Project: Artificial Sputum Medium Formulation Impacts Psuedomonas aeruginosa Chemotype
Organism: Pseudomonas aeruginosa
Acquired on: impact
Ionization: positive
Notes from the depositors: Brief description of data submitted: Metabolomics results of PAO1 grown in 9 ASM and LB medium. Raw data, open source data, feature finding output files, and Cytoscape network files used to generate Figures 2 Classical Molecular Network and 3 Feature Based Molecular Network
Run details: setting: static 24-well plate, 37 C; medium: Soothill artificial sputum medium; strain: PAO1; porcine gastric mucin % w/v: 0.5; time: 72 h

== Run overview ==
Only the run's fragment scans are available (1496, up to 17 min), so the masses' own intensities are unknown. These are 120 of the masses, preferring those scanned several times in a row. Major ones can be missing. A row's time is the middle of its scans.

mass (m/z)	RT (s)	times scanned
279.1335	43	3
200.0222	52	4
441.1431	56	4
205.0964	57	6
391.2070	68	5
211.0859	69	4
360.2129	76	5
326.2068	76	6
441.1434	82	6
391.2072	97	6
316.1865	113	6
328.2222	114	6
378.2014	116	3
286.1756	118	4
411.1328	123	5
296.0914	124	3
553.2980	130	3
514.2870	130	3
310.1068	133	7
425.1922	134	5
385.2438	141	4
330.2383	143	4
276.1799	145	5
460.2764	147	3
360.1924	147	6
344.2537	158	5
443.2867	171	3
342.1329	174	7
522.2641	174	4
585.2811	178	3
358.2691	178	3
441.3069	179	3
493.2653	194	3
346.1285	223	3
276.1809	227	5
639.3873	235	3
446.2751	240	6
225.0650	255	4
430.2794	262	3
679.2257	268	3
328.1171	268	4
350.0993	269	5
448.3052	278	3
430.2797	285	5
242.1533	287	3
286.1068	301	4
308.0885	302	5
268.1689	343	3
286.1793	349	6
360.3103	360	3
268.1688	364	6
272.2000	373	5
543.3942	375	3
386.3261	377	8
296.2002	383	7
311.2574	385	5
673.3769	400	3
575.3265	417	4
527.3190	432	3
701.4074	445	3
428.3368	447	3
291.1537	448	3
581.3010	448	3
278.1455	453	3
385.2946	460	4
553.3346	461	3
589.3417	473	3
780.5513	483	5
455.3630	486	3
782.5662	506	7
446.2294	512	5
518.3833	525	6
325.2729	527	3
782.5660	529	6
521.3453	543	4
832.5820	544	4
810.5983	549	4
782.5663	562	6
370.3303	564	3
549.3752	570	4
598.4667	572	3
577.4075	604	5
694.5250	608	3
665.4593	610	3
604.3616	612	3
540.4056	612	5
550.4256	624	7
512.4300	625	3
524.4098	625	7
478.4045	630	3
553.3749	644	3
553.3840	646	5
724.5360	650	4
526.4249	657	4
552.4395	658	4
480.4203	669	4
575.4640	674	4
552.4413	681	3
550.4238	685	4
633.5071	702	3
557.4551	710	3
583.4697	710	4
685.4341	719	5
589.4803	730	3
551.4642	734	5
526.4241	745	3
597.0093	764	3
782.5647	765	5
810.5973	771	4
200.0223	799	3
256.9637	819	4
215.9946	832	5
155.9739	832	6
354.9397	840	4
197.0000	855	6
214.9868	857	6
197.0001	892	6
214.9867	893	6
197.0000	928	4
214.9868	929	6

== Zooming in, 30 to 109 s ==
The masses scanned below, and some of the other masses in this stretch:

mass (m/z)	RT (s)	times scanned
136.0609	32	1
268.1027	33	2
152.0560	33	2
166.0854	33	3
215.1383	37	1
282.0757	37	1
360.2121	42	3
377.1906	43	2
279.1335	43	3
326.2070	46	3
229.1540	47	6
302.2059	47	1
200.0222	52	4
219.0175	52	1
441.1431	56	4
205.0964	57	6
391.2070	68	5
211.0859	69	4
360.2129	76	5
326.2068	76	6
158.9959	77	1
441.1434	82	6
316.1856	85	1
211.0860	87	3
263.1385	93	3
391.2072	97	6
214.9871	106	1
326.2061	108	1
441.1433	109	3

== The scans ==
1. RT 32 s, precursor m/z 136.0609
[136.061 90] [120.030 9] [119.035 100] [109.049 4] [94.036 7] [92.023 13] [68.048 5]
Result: Ion formula C5H6N5+; adduct and structure open.
Annotated peaks: 136.061 C5H6N5+ (precursor); 119.035 C5H3N4+ (loss of NH3); 92.023 C4H2N3+ (loss of CH4N2)

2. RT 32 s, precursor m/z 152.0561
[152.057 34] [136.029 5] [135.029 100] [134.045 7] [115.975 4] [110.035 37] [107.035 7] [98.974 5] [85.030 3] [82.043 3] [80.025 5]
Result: guanine, C5H5N5O, [M+H]+, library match (level 2). SMILES Nc1nc(=O)c2[nH]cnc2[nH]1 The spectrum does not separate it from Isoguanine (Nc1nc(=O)[nH]c2nc[nH]c12).
Annotated peaks: 152.057 C5H6N5O+ (precursor); 135.029 C5H3N4O+ (loss of NH3); 134.045 C5H4N5+ (loss of H2O); 110.035 C4H4N3O+ (loss of CH2N2)

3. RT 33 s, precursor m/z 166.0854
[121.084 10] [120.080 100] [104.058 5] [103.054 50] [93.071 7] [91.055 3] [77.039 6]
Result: Putatively Phenylalanine (C9H11NO2, [M+H]+): NC(Cc1ccccc1)C(=O)O Stereochemistry is not determined.
Annotated peaks: 120.080 C8H10N+ phenylalanine immonium; 103.054 C8H7+ (loss of CH5NO2); 91.055 C7H7+ benzyl/tropylium; 77.039 C6H5+ phenyl

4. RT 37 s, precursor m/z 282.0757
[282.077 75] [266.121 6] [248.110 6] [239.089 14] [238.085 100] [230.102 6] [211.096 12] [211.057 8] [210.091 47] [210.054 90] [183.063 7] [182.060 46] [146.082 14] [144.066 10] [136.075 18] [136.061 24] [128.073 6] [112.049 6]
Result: Tentative composition C16H12NO4+.
Annotated peaks: 282.077 C16H12NO4+ (precursor); 238.085 C15H12NO2+ (loss of CO2); 210.091 C14H12NO+ (loss of C2O3); 210.054 C13H8NO2+ (loss of C3H4O2); 182.060 C12H8NO+

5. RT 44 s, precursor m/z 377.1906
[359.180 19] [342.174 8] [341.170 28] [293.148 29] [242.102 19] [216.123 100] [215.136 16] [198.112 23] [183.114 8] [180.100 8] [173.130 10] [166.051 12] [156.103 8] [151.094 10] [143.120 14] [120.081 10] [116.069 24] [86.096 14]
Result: C16H29N2O8+; most likely C16H28N2O8 as [M+H]+. No structure assigned.
Annotated peaks: 359.180 C16H27N2O7+ (loss of H2O); 341.170 C16H25N2O6+ (loss of 2 H2O); 293.148 C15H21N2O4+; 242.102 C11H16NO5+; 216.123 C10H18NO4+; 198.112 C10H16NO3+; 180.100 C10H14NO2+; 166.051 C11H6N2+•; 120.081 C8H10N+; 86.096 C5H12N+
Ranked candidates for C16H28N2O8 [M+H]+: CC(C)C(NCC(=O)C(O)C(O)C(O)CO)C(=O)N1CCCC1C(=O)O (in silico) (12%); something else (88%)

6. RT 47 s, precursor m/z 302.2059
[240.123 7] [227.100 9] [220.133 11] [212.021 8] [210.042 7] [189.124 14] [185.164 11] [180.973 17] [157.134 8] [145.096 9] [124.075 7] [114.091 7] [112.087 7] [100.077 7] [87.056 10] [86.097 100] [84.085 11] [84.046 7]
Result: Ion formula C14H28N3O4+; adduct and structure open.
Annotated peaks: 220.133 C13H18NO2+; 189.124 C8H17N2O3+; 185.164 C10H21N2O+; 124.075 C7H10NO+; 114.091 C6H12NO+; 112.087 C5H10N3+; 87.056 C3H7N2O+; 86.097 C5H12N+
Ranked candidates for C14H27N3O4 [M+H]+: Leu-Ala-Val, CC(C)CC(N)C(=O)NC(C)C(=O)NC(C(=O)O)C(C)C (21%); Ile-Ala-Val, CCC(C)C(N)C(=O)NC(C)C(=O)NC(C(=O)O)C(C)C (10%); Leu-Val-Ala, CC(C)CC(N)C(=O)NC(C(=O)NC(C)C(=O)O)C(C)C (8%); Val-Ile-Ala, CCC(C)C(NC(=O)C(N)C(C)C)C(=O)NC(C)C(=O)O (4%); something else (57%)

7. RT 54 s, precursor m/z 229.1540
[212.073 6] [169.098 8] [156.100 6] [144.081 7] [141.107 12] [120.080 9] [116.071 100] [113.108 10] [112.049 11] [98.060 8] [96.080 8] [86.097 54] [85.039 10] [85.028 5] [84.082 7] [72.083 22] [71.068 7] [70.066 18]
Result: C11H21N2O3+; most likely C11H20N2O3 as [M+H]+. No structure assigned. Likely class: Carboxylic acids and derivatives.
Annotated peaks: 169.098 C8H13N2O2+ (loss of C3H8O); 144.081 C10H10N+; 120.080 C8H10N+; 116.071 C5H10NO2+; 113.108 C6H13N2+; 98.060 C5H8NO+; 96.080 C6H10N+; 86.097 C5H12N+; 85.039 C3H5N2O+; 85.028 C4H5O2+; 70.066 C4H8N+
Ranked candidates for C11H20N2O3 [M+H]+: Leucylproline, CC(C)CC(N)C(=O)N1CCCC1C(=O)O (15%); H-Ile-Pro-OH, CCC(C)C(N)C(=O)N1CCCC1C(=O)O (4%); something else (81%)

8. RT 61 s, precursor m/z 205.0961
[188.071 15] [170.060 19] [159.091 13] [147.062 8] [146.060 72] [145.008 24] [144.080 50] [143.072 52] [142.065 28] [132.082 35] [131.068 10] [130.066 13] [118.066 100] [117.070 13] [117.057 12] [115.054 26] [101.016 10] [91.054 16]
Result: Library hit: Tryptophan; C11H12N2O2; [M+H]+; NC(Cc1c[nH]c2ccccc12)C(=O)O.
Annotated peaks: 188.071 C11H10NO2+ (loss of NH3); 170.060 C11H8NO+ (loss of H2O + NH3); 159.091 C10H11N2+ tryptophan immonium; 146.060 C9H8NO+ (loss of C2H5NO); 144.080 C10H10N+ (loss of CH3NO2); 143.072 C10H9N+•; 142.065 C10H8N+ (loss of CH5NO2); 118.066 C8H8N+ (*c1c[nH]c2ccccc12); 117.070 C9H9+ (loss of C2H4N2O2); 117.057 C8H7N+•; 115.054 C9H7+ (loss of C2H6N2O2); 91.054 C7H7+

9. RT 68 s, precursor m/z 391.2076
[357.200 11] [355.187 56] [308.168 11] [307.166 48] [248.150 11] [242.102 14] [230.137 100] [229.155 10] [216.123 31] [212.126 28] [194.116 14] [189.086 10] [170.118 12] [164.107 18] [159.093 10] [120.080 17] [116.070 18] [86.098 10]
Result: C17H31N2O8+; most likely C17H30N2O8 as [M+H]+. No structure assigned. Likely class: Carboxylic acids and derivatives.
Annotated peaks: 355.187 C17H27N2O6+ (loss of 2 H2O); 307.166 C16H23N2O4+; 248.150 C11H22NO5+; 242.102 C11H16NO5+; 230.137 C11H20NO4+; 229.155 C11H21N2O3+; 216.123 C10H18NO4+; 212.126 C11H18NO3+; 189.086 C7H13N2O4+; 170.118 C9H16NO2+; 164.107 C10H14NO+; 120.080 C8H10N+; 116.070 C5H10NO2+
Ranked candidates for C17H30N2O8 [M+H]+: CC(C)CC(NCC(=O)C(O)C(O)C(O)CO)C(=O)N1CCCC1C(=O)O (in silico) (17%); CCC(C)C(NCC(=O)C(O)C(O)C(O)CO)C(=O)N1CCCC1C(=O)O (in silico) (3%); something else (80%)

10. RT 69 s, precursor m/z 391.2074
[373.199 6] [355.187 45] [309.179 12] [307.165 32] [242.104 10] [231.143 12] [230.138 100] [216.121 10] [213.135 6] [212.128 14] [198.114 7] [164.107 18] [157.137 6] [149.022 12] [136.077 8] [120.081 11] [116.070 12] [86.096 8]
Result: C17H31N2O8+; most likely C17H30N2O8 as [M+H]+. No structure assigned.
Annotated peaks: 355.187 C17H27N2O6+ (loss of 2 H2O); 309.179 C16H25N2O4+; 307.165 C16H23N2O4+; 242.104 C14H14N2O2+•; 230.138 C11H20NO4+; 212.128 C11H18NO3+; 164.107 C10H14NO+; 149.022 C8H5O3+; 120.081 C8H10N+; 116.070 C5H10NO2+; 86.096 C5H12N+
Ranked candidates for C17H30N2O8 [M+H]+: CC(C)CC(NCC(=O)C(O)C(O)C(O)CO)C(=O)N1CCCC1C(=O)O (in silico) (17%); CCC(C)C(NCC(=O)C(O)C(O)C(O)CO)C(=O)N1CCCC1C(=O)O (in silico) (3%); something else (80%)

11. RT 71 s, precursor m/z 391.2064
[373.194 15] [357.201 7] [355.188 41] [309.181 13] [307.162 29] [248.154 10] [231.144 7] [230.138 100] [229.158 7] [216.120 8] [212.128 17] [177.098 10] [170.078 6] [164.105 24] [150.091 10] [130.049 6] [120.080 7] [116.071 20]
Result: C17H31N2O8+; most likely C17H30N2O8 as [M+H]+. No structure assigned.
Annotated peaks: 373.194 C17H29N2O7+ (loss of H2O); 309.181 C16H25N2O4+; 230.138 C11H20NO4+; 229.158 C16H21O+; 212.128 C11H18NO3+; 150.091 C9H12NO+; 130.049 C5H8NO3+; 120.080 C8H10N+; 116.071 C5H10NO2+
Ranked candidates for C17H30N2O8 [M+H]+: CC(C)CC(NCC(=O)C(O)C(O)C(O)CO)C(=O)N1CCCC1C(=O)O (in silico) (17%); CCC(C)C(NCC(=O)C(O)C(O)C(O)CO)C(=O)N1CCCC1C(=O)O (in silico) (3%); something else (80%)

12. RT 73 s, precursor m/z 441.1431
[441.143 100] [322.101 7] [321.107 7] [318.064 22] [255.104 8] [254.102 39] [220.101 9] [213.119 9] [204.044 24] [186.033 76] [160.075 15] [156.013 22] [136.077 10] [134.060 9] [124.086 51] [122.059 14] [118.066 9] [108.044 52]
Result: Likely Cc1cc(C)nc(NS(=O)(=O)c2ccc(NC3OC(CO)C(O)C(O)C3O)cc2)n1 (C18H24N4O7S, [M+H]+).
Annotated peaks: 441.143 C18H25N4O7S+ (precursor); 322.101 C14H16N3O6+; 321.107 C15H17N2O6+; 318.064 C12H16NO7S+ (*S(=O)(=O)c1ccc(NC2OC(CO)C(O)C(O)C2O)cc1); 254.102 C12H16NO5+ (*c1ccc(NC2OC(CO)C(O)C(O)C2O)cc1); 220.101 C12H16N2S+•; 213.119 C5H17N4O5+; 160.075 C10H10NO+; 156.013 C2H6NO7+; 134.060 C8H8NO+; 124.086 C6H10N3+ (*Nc1nc(C)cc(C)n1); 122.059 C5H6N4+•; 108.044 C6H6NO+
Ranked candidates for C18H24N4O7S [M+H]+: Cc1cc(C)nc(NS(=O)(=O)c2ccc(NC3OC(CO)C(O)C(O)C3O)cc2)n1 (76%); something else (24%)

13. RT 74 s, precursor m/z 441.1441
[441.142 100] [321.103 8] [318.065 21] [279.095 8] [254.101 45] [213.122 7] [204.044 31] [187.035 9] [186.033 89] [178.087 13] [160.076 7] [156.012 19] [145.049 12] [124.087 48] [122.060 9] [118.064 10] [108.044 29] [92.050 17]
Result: Likely Cc1cc(C)nc(NS(=O)(=O)c2ccc(NC3OC(CO)C(O)C(O)C3O)cc2)n1 (C18H24N4O7S, [M+H]+).
Annotated peaks: 441.142 C18H25N4O7S+ (precursor); 318.065 C12H16NO7S+ (*S(=O)(=O)c1ccc(NC2OC(CO)C(O)C(O)C2O)cc1); 254.101 C12H16NO5+ (*c1ccc(NC2OC(CO)C(O)C(O)C2O)cc1); 213.122 C10H17N2O3+; 160.076 C10H10NO+; 145.049 C6H9O4+; 124.087 C6H10N3+ (*Nc1nc(C)cc(C)n1); 122.060 C7H8NO+; 118.064 C8H8N+; 108.044 C6H6NO+; 92.050 C6H6N+
Ranked candidates for C18H24N4O7S [M+H]+: Cc1cc(C)nc(NS(=O)(=O)c2ccc(NC3OC(CO)C(O)C(O)C3O)cc2)n1 (75%); something else (25%)

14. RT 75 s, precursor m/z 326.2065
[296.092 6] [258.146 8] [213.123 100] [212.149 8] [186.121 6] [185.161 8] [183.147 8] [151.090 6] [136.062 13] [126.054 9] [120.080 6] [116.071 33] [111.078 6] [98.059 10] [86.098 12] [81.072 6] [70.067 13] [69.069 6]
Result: C16H28N3O4+; most likely C16H27N3O4 as [M+H]+. No structure assigned.
Annotated peaks: 213.123 C10H17N2O3+; 136.062 C7H8N2O+•; 126.054 C6H8NO2+; 120.080 C8H10N+; 116.071 C5H10NO2+; 69.069 C5H9+
Ranked candidates for C16H27N3O4 [M+H]+: Ile-Pro-Pro, CCC(C)C(N)C(=O)N1CCCC1C(=O)N1CCCC1C(=O)O (35%); Leu-Pro-Pro, CC(C)CC(N)C(=O)N1CCCC1C(=O)N1CCCC1C(=O)O (29%); something else (36%)

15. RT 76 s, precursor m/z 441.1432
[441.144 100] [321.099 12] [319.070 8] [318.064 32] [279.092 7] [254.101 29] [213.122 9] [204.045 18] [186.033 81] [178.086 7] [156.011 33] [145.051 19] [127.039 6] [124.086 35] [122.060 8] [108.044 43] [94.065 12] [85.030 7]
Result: Likely Cc1cc(C)nc(NS(=O)(=O)c2ccc(NC3OC(CO)C(O)C(O)C3O)cc2)n1 (C18H24N4O7S, [M+H]+).
Annotated peaks: 441.144 C18H25N4O7S+ (precursor); 319.070 C10H15N4O6S+; 318.064 C12H16NO7S+ (*S(=O)(=O)c1ccc(NC2OC(CO)C(O)C(O)C2O)cc1); 254.101 C12H16NO5+ (*c1ccc(NC2OC(CO)C(O)C(O)C2O)cc1); 213.122 C10H17N2O3+; 178.086 C10H12NO2+; 156.011 C6H6NO2S+; 145.051 C7H5N4+; 127.039 C6H7O3+; 124.086 C6H10N3+ (*Nc1nc(C)cc(C)n1); 122.060 C7H8NO+; 108.044 C6H6NO+; 94.065 C6H8N+
Ranked candidates for C18H24N4O7S [M+H]+: Cc1cc(C)nc(NS(=O)(=O)c2ccc(NC3OC(CO)C(O)C(O)C3O)cc2)n1 (76%); something else (24%)

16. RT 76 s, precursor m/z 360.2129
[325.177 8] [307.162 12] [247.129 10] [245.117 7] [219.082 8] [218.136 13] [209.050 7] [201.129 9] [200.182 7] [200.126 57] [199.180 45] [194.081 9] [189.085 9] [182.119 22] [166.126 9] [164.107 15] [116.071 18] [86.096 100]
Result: C16H30N3O6+; most likely C16H29N3O6 as [M+H]+. No structure assigned. This scan alone may not settle the call.
Annotated peaks: 325.177 C16H25N2O5+ (loss of H2O + NH3); 247.129 C10H19N2O5+; 245.117 C15H17O3+; 199.180 C11H23N2O+; 194.081 C10H12NO3+; 164.107 C10H14NO+; 116.071 C5H10NO2+; 86.096 C5H12N+
Ranked candidates for C16H29N3O6 [M+H]+: Leu-Leu-Asp, CC(C)CC(N)C(=O)NC(CC(C)C)C(=O)NC(CC(=O)O)C(=O)O (11%); Leu-Asp-Leu, CC(C)CC(N)C(=O)NC(CC(=O)O)C(=O)NC(CC(C)C)C(=O)O (6%); Ile-Ile-Asp, CCC(C)C(N)C(=O)NC(C(=O)NC(CC(=O)O)C(=O)O)C(C)CC (4%); Ile-Asp-Ile, CCC(C)C(N)C(=O)NC(CC(=O)O)C(=O)NC(C(=O)O)C(C)CC (4%); Leu-Ile-Asp, CCC(C)C(NC(=O)C(N)CC(C)C)C(=O)NC(CC(=O)O)C(=O)O (4%); something else (71%)

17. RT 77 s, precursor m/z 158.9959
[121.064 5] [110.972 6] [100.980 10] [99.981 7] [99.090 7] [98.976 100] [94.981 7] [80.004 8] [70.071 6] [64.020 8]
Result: Likely inorganic or metal-containing ion.

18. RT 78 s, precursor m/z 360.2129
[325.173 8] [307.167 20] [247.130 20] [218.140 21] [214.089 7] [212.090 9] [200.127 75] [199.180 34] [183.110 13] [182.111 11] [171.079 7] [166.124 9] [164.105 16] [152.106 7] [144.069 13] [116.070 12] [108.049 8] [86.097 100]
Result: C16H30N3O6+; most likely C16H29N3O6 as [M+H]+. No structure assigned. This scan alone may not settle the call.
Annotated peaks: 247.130 C13H17N3O2+•; 218.140 C13H18N2O+•; 212.090 C10H14NO4+; 200.127 C10H18NO3+; 199.180 C11H23N2O+; 152.106 C9H14NO+; 116.070 C5H10NO2+; 86.097 C5H12N+
Ranked candidates for C16H29N3O6 [M+H]+: Leu-Leu-Asp, CC(C)CC(N)C(=O)NC(CC(C)C)C(=O)NC(CC(=O)O)C(=O)O (11%); Leu-Asp-Leu, CC(C)CC(N)C(=O)NC(CC(=O)O)C(=O)NC(CC(C)C)C(=O)O (6%); Ile-Ile-Asp, CCC(C)C(N)C(=O)NC(C(=O)NC(CC(=O)O)C(=O)O)C(C)CC (4%); Ile-Asp-Ile, CCC(C)C(N)C(=O)NC(CC(=O)O)C(=O)NC(C(=O)O)C(C)CC (4%); Leu-Ile-Asp, CCC(C)C(NC(=O)C(N)CC(C)C)C(=O)NC(CC(=O)O)C(=O)O (4%); something else (71%)

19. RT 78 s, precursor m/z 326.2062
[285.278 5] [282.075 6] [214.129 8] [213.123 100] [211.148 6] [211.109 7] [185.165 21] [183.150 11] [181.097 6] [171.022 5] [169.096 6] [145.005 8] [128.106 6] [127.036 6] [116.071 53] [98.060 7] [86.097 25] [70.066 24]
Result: Tentatively Ile-Pro-Pro, CCC(C)C(N)C(=O)N1CCCC1C(=O)N1CCCC1C(=O)O or a related isomer (C16H27N3O4, [M+H]+).
Annotated peaks: 213.123 C10H17N2O3+; 185.165 C10H21N2O+; 181.097 C9H13N2O2+; 169.096 C8H13N2O2+; 128.106 C7H14NO+; 116.071 C5H10NO2+; 98.060 C5H8NO+; 86.097 C5H12N+; 70.066 C4H8N+
Ranked candidates for C16H27N3O4 [M+H]+: Ile-Pro-Pro, CCC(C)C(N)C(=O)N1CCCC1C(=O)N1CCCC1C(=O)O (34%); Leu-Pro-Pro, CC(C)CC(N)C(=O)N1CCCC1C(=O)N1CCCC1C(=O)O (30%); something else (36%)

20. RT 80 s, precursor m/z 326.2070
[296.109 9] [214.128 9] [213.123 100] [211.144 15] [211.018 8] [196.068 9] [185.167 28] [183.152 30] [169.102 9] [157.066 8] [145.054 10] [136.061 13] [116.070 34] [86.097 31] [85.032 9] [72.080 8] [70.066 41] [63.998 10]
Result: C16H28N3O4+; most likely C16H27N3O4 as [M+H]+. No structure assigned.
Annotated peaks: 213.123 C10H17N2O3+; 211.144 C11H19N2O2+; 169.102 C13H13+; 116.070 C5H10NO2+; 72.080 C4H10N+; 70.066 C4H8N+
Ranked candidates for C16H27N3O4 [M+H]+: Ile-Pro-Pro, CCC(C)C(N)C(=O)N1CCCC1C(=O)N1CCCC1C(=O)O (32%); Leu-Pro-Pro, CC(C)CC(N)C(=O)N1CCCC1C(=O)N1CCCC1C(=O)O (30%); Pro-Ile-Pro, CCC(C)C(NC(=O)C1CCCN1)C(=O)N1CCCC1C(=O)O (5%); something else (33%)

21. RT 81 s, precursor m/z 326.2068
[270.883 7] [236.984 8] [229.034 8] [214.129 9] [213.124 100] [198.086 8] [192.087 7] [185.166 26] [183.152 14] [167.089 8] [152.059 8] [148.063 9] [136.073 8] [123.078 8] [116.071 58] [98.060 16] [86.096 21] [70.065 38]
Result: C16H28N3O4+; most likely C16H27N3O4 as [M+H]+. No structure assigned.
Annotated peaks: 213.124 C10H17N2O3+; 198.086 C8H12N3O3+; 116.071 C5H10NO2+; 98.060 C5H8NO+; 86.096 C5H12N+; 70.065 C4H8N+
Ranked candidates for C16H27N3O4 [M+H]+: Ile-Pro-Pro, CCC(C)C(N)C(=O)N1CCCC1C(=O)N1CCCC1C(=O)O (32%); Leu-Pro-Pro, CC(C)CC(N)C(=O)N1CCCC1C(=O)N1CCCC1C(=O)O (27%); Pro-Ile-Pro, CCC(C)C(NC(=O)C1CCCN1)C(=O)N1CCCC1C(=O)O (5%); something else (36%)

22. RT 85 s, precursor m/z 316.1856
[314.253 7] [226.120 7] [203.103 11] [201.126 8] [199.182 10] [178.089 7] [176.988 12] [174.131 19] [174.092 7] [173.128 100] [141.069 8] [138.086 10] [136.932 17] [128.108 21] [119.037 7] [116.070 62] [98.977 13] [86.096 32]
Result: C14H26N3O5+; most likely C14H25N3O5 as [M+H]+. No structure assigned.
Annotated peaks: 203.103 C8H15N2O4+; 173.128 C8H17N2O2+; 141.069 C11H9+; 138.086 C3H12N3O3+; 128.108 C7H14NO+; 116.070 C5H10NO2+; 86.096 C5H12N+
Ranked candidates for C14H25N3O5 [M+H]+: Thr-Val-Pro, CC(C)C(NC(=O)C(N)C(C)O)C(=O)N1CCCC1C(=O)O (14%); Ser-Ile-Pro, CCC(C)C(NC(=O)C(N)CO)C(=O)N1CCCC1C(=O)O (14%); Leu-Ser-Pro, CC(C)CC(N)C(=O)NC(CO)C(=O)N1CCCC1C(=O)O (13%); Ser-Leu-Pro, CC(C)CC(NC(=O)C(N)CO)C(=O)N1CCCC1C(=O)O (13%); Ile-Ser-Pro, CCC(C)C(N)C(=O)NC(CO)C(=O)N1CCCC1C(=O)O (9%); something else (37%)

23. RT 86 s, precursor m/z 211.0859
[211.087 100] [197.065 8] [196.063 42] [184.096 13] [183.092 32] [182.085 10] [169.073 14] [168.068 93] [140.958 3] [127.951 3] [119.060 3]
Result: C13H11N2O+; most likely C13H10N2O as [M+H]+. No structure assigned. This scan alone may not settle the call.
Annotated peaks: 211.087 C13H11N2O+ (precursor); 196.063 C12H8N2O+•; 183.092 C12H11N2+ (loss of CO); 168.068 C11H8N2+•
Ranked candidates: Pyocyanin, C[n+]1c2ccccc2nc2c([O-])cccc21 as [M+H]+ (12%); C[n+]1c2ccccc2nc2cc(O)ccc21 as [M]+ (7%); 2-Methoxyphenazine, COc1ccc2nc3ccccc3nc2c1 as [M+H]+ (3%); something else (78%)

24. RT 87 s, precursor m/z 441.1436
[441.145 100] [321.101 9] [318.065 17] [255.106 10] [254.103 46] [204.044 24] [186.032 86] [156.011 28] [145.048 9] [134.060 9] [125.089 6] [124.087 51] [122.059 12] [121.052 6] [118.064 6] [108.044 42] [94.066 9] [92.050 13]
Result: Likely Cc1cc(C)nc(NS(=O)(=O)c2ccc(NC3OC(CO)C(O)C(O)C3O)cc2)n1 (C18H24N4O7S, [M+H]+). Likely class: Benzene and substituted derivatives.
Annotated peaks: 441.145 C18H25N4O7S+ (precursor); 318.065 C12H16NO7S+ (*S(=O)(=O)c1ccc(NC2OC(CO)C(O)C(O)C2O)cc1); 254.103 C12H16NO5+ (*c1ccc(NC2OC(CO)C(O)C(O)C2O)cc1); 156.011 C6H6NO2S+; 145.048 C6H9O4+; 134.060 C8H8NO+; 124.087 C6H10N3+ (*Nc1nc(C)cc(C)n1); 122.059 C7H8NO+; 118.064 C8H8N+; 108.044 C6H6NO+
Ranked candidates for C18H24N4O7S [M+H]+: Cc1cc(C)nc(NS(=O)(=O)c2ccc(NC3OC(CO)C(O)C(O)C3O)cc2)n1 (77%); something else (23%)

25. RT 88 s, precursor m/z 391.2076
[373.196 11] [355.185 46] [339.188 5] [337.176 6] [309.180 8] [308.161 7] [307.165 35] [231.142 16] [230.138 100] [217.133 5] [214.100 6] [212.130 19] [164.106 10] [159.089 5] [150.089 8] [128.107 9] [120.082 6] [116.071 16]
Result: C17H31N2O8+; most likely C17H30N2O8 as [M+H]+. No structure assigned. Likely class: Carboxylic acids and derivatives.
Annotated peaks: 373.196 C17H29N2O7+ (loss of H2O); 355.185 C17H27N2O6+ (loss of 2 H2O); 337.176 C17H25N2O5+ (loss of 3 H2O); 309.180 C16H25N2O4+; 307.165 C16H23N2O4+; 230.138 C11H20NO4+; 212.130 C14H16N2+•; 164.106 C10H14NO+; 128.107 C7H14NO+; 116.071 C5H10NO2+
Ranked candidates for C17H30N2O8 [M+H]+: CC(C)CC(NCC(=O)C(O)C(O)C(O)CO)C(=O)N1CCCC1C(=O)O (in silico) (17%); CCC(C)C(NCC(=O)C(O)C(O)C(O)CO)C(=O)N1CCCC1C(=O)O (in silico) (3%); something else (80%)

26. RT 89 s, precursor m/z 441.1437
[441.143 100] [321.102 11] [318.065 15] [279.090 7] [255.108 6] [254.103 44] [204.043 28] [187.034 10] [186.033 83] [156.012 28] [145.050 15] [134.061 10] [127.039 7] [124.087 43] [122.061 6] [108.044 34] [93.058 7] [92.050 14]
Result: Likely Cc1cc(C)nc(NS(=O)(=O)c2ccc(NC3OC(CO)C(O)C(O)C3O)cc2)n1 (C18H24N4O7S, [M+H]+).
Annotated peaks: 441.143 C18H25N4O7S+ (precursor); 318.065 C12H16NO7S+ (*S(=O)(=O)c1ccc(NC2OC(CO)C(O)C(O)C2O)cc1); 279.090 C12H15N4O2S+ (*Nc1ccc(S(=O)(=O)Nc2nc(C)cc(C)n2)cc1); 254.103 C12H16NO5+ (*c1ccc(NC2OC(CO)C(O)C(O)C2O)cc1); 156.012 C2H6NO7+; 145.050 C7H5N4+; 134.061 C8H8NO+; 127.039 C6H7O3+; 124.087 C6H10N3+ (*Nc1nc(C)cc(C)n1); 122.061 C7H8NO+; 108.044 C6H6NO+
Ranked candidates for C18H24N4O7S [M+H]+: Cc1cc(C)nc(NS(=O)(=O)c2ccc(NC3OC(CO)C(O)C(O)C3O)cc2)n1 (77%); something else (23%)

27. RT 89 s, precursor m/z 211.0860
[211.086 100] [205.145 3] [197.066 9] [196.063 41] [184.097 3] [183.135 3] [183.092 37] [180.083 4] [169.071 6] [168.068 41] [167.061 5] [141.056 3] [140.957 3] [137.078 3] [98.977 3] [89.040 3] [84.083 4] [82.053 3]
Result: C13H11N2O+; most likely C13H10N2O as [M+H]+. No structure assigned. This scan alone may not settle the call.
Annotated peaks: 211.086 C13H11N2O+ (precursor); 196.063 C12H8N2O+•; 183.092 C12H11N2+ (loss of CO); 168.068 C11H8N2+•; 167.061 C11H7N2+ (loss of C2H4O)
Ranked candidates: Pyocyanin, C[n+]1c2ccccc2nc2c([O-])cccc21 as [M+H]+ (32%); C[n+]1c2ccccc2nc2cc(O)ccc21 as [M]+ (6%); something else (62%)

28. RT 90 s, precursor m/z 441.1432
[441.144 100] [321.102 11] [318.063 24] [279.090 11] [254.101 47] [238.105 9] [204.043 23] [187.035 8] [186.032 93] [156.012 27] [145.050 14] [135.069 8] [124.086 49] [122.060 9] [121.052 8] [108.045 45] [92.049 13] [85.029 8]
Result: Likely Cc1cc(C)nc(NS(=O)(=O)c2ccc(NC3OC(CO)C(O)C(O)C3O)cc2)n1 (C18H24N4O7S, [M+H]+). Likely class: Benzene and substituted derivatives.
Annotated peaks: 441.144 C18H25N4O7S+ (precursor); 318.063 C12H16NO7S+ (*S(=O)(=O)c1ccc(NC2OC(CO)C(O)C(O)C2O)cc1); 279.090 C12H15N4O2S+ (*Nc1ccc(S(=O)(=O)Nc2nc(C)cc(C)n2)cc1); 254.101 C12H16NO5+ (*c1ccc(NC2OC(CO)C(O)C(O)C2O)cc1); 204.043 C6H10N3O3S+; 186.032 C6H8N3O2S+ (*S(=O)(=O)Nc1nc(C)cc(C)n1); 156.012 C6H6NO2S+; 124.086 C6H10N3+ (*Nc1nc(C)cc(C)n1); 122.060 C7H8NO+; 108.045 C6H6NO+; 92.049 C6H6N+; 85.029 C4H5O2+
Ranked candidates for C18H24N4O7S [M+H]+: Cc1cc(C)nc(NS(=O)(=O)c2ccc(NC3OC(CO)C(O)C(O)C3O)cc2)n1 (77%); something else (23%)

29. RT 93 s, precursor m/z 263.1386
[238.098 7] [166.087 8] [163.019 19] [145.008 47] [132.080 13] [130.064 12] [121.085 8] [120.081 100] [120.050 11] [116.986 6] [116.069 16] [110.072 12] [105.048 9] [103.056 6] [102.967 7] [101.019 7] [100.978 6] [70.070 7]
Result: C14H19N2O3+; most likely C14H18N2O3 as [M+H]+. No structure assigned. Likely class: Carboxylic acids and derivatives.
Annotated peaks: 166.087 C9H12NO2+ (loss of C5H7NO); 132.080 C9H10N+; 120.081 C8H10N+

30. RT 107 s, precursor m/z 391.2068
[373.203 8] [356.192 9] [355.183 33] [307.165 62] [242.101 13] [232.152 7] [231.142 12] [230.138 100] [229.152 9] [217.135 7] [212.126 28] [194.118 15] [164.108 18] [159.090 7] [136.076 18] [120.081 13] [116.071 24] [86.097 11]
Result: C17H31N2O8+; most likely C17H30N2O8 as [M+H]+. No structure assigned.
Annotated peaks: 355.183 C17H27N2O6+ (loss of 2 H2O); 307.165 C16H23N2O4+; 242.101 C11H16NO5+; 232.152 C11H22NO4+; 230.138 C11H20NO4+; 194.118 C11H16NO2+; 136.076 C8H10NO+; 120.081 C8H10N+; 116.071 C5H10NO2+
Ranked candidates for C17H30N2O8 [M+H]+: CC(C)CC(NCC(=O)C(O)C(O)C(O)CO)C(=O)N1CCCC1C(=O)O (in silico) (17%); CCC(C)C(NCC(=O)C(O)C(O)C(O)CO)C(=O)N1CCCC1C(=O)O (in silico) (3%); something else (80%)

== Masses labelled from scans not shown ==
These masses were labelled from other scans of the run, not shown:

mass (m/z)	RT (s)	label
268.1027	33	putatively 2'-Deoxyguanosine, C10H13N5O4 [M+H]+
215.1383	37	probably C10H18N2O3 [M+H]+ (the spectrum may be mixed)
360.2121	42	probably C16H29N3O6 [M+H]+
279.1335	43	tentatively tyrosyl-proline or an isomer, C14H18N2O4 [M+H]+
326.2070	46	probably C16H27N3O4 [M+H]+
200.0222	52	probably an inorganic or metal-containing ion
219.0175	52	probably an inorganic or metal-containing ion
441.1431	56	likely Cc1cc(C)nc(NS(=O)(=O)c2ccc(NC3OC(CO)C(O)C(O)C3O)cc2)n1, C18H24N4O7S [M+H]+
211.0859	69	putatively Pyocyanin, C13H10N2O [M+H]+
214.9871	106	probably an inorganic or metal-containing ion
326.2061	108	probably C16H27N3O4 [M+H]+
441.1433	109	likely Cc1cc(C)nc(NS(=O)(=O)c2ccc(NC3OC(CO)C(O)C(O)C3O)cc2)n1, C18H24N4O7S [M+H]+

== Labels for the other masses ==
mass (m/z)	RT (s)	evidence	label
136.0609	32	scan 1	C5H6N5+
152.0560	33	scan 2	putatively guanine or an isomer, C5H5N5O [M+H]+
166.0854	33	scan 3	putatively Phenylalanine, C9H11NO2 [M+H]+
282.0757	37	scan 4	tentatively C16H12NO4+
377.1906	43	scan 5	probably C16H28N2O8 [M+H]+
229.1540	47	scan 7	probably C11H20N2O3 [M+H]+
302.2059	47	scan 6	C14H28N3O4+
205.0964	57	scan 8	putatively Tryptophan, C11H12N2O2 [M+H]+
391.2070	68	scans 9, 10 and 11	probably C17H30N2O8 [M+H]+
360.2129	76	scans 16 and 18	probably C16H29N3O6 [M+H]+
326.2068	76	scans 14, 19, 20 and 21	tentatively Ile-Pro-Pro or an isomer, C16H27N3O4 [M+H]+
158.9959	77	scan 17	probably an inorganic or metal-containing ion
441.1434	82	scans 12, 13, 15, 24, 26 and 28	likely Cc1cc(C)nc(NS(=O)(=O)c2ccc(NC3OC(CO)C(O)C(O)C3O)cc2)n1, C18H24N4O7S [M+H]+
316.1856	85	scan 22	probably C14H25N3O5 [M+H]+
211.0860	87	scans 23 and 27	probably C13H10N2O [M+H]+
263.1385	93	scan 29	probably C14H18N2O3 [M+H]+
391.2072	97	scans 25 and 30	probably C17H30N2O8 [M+H]+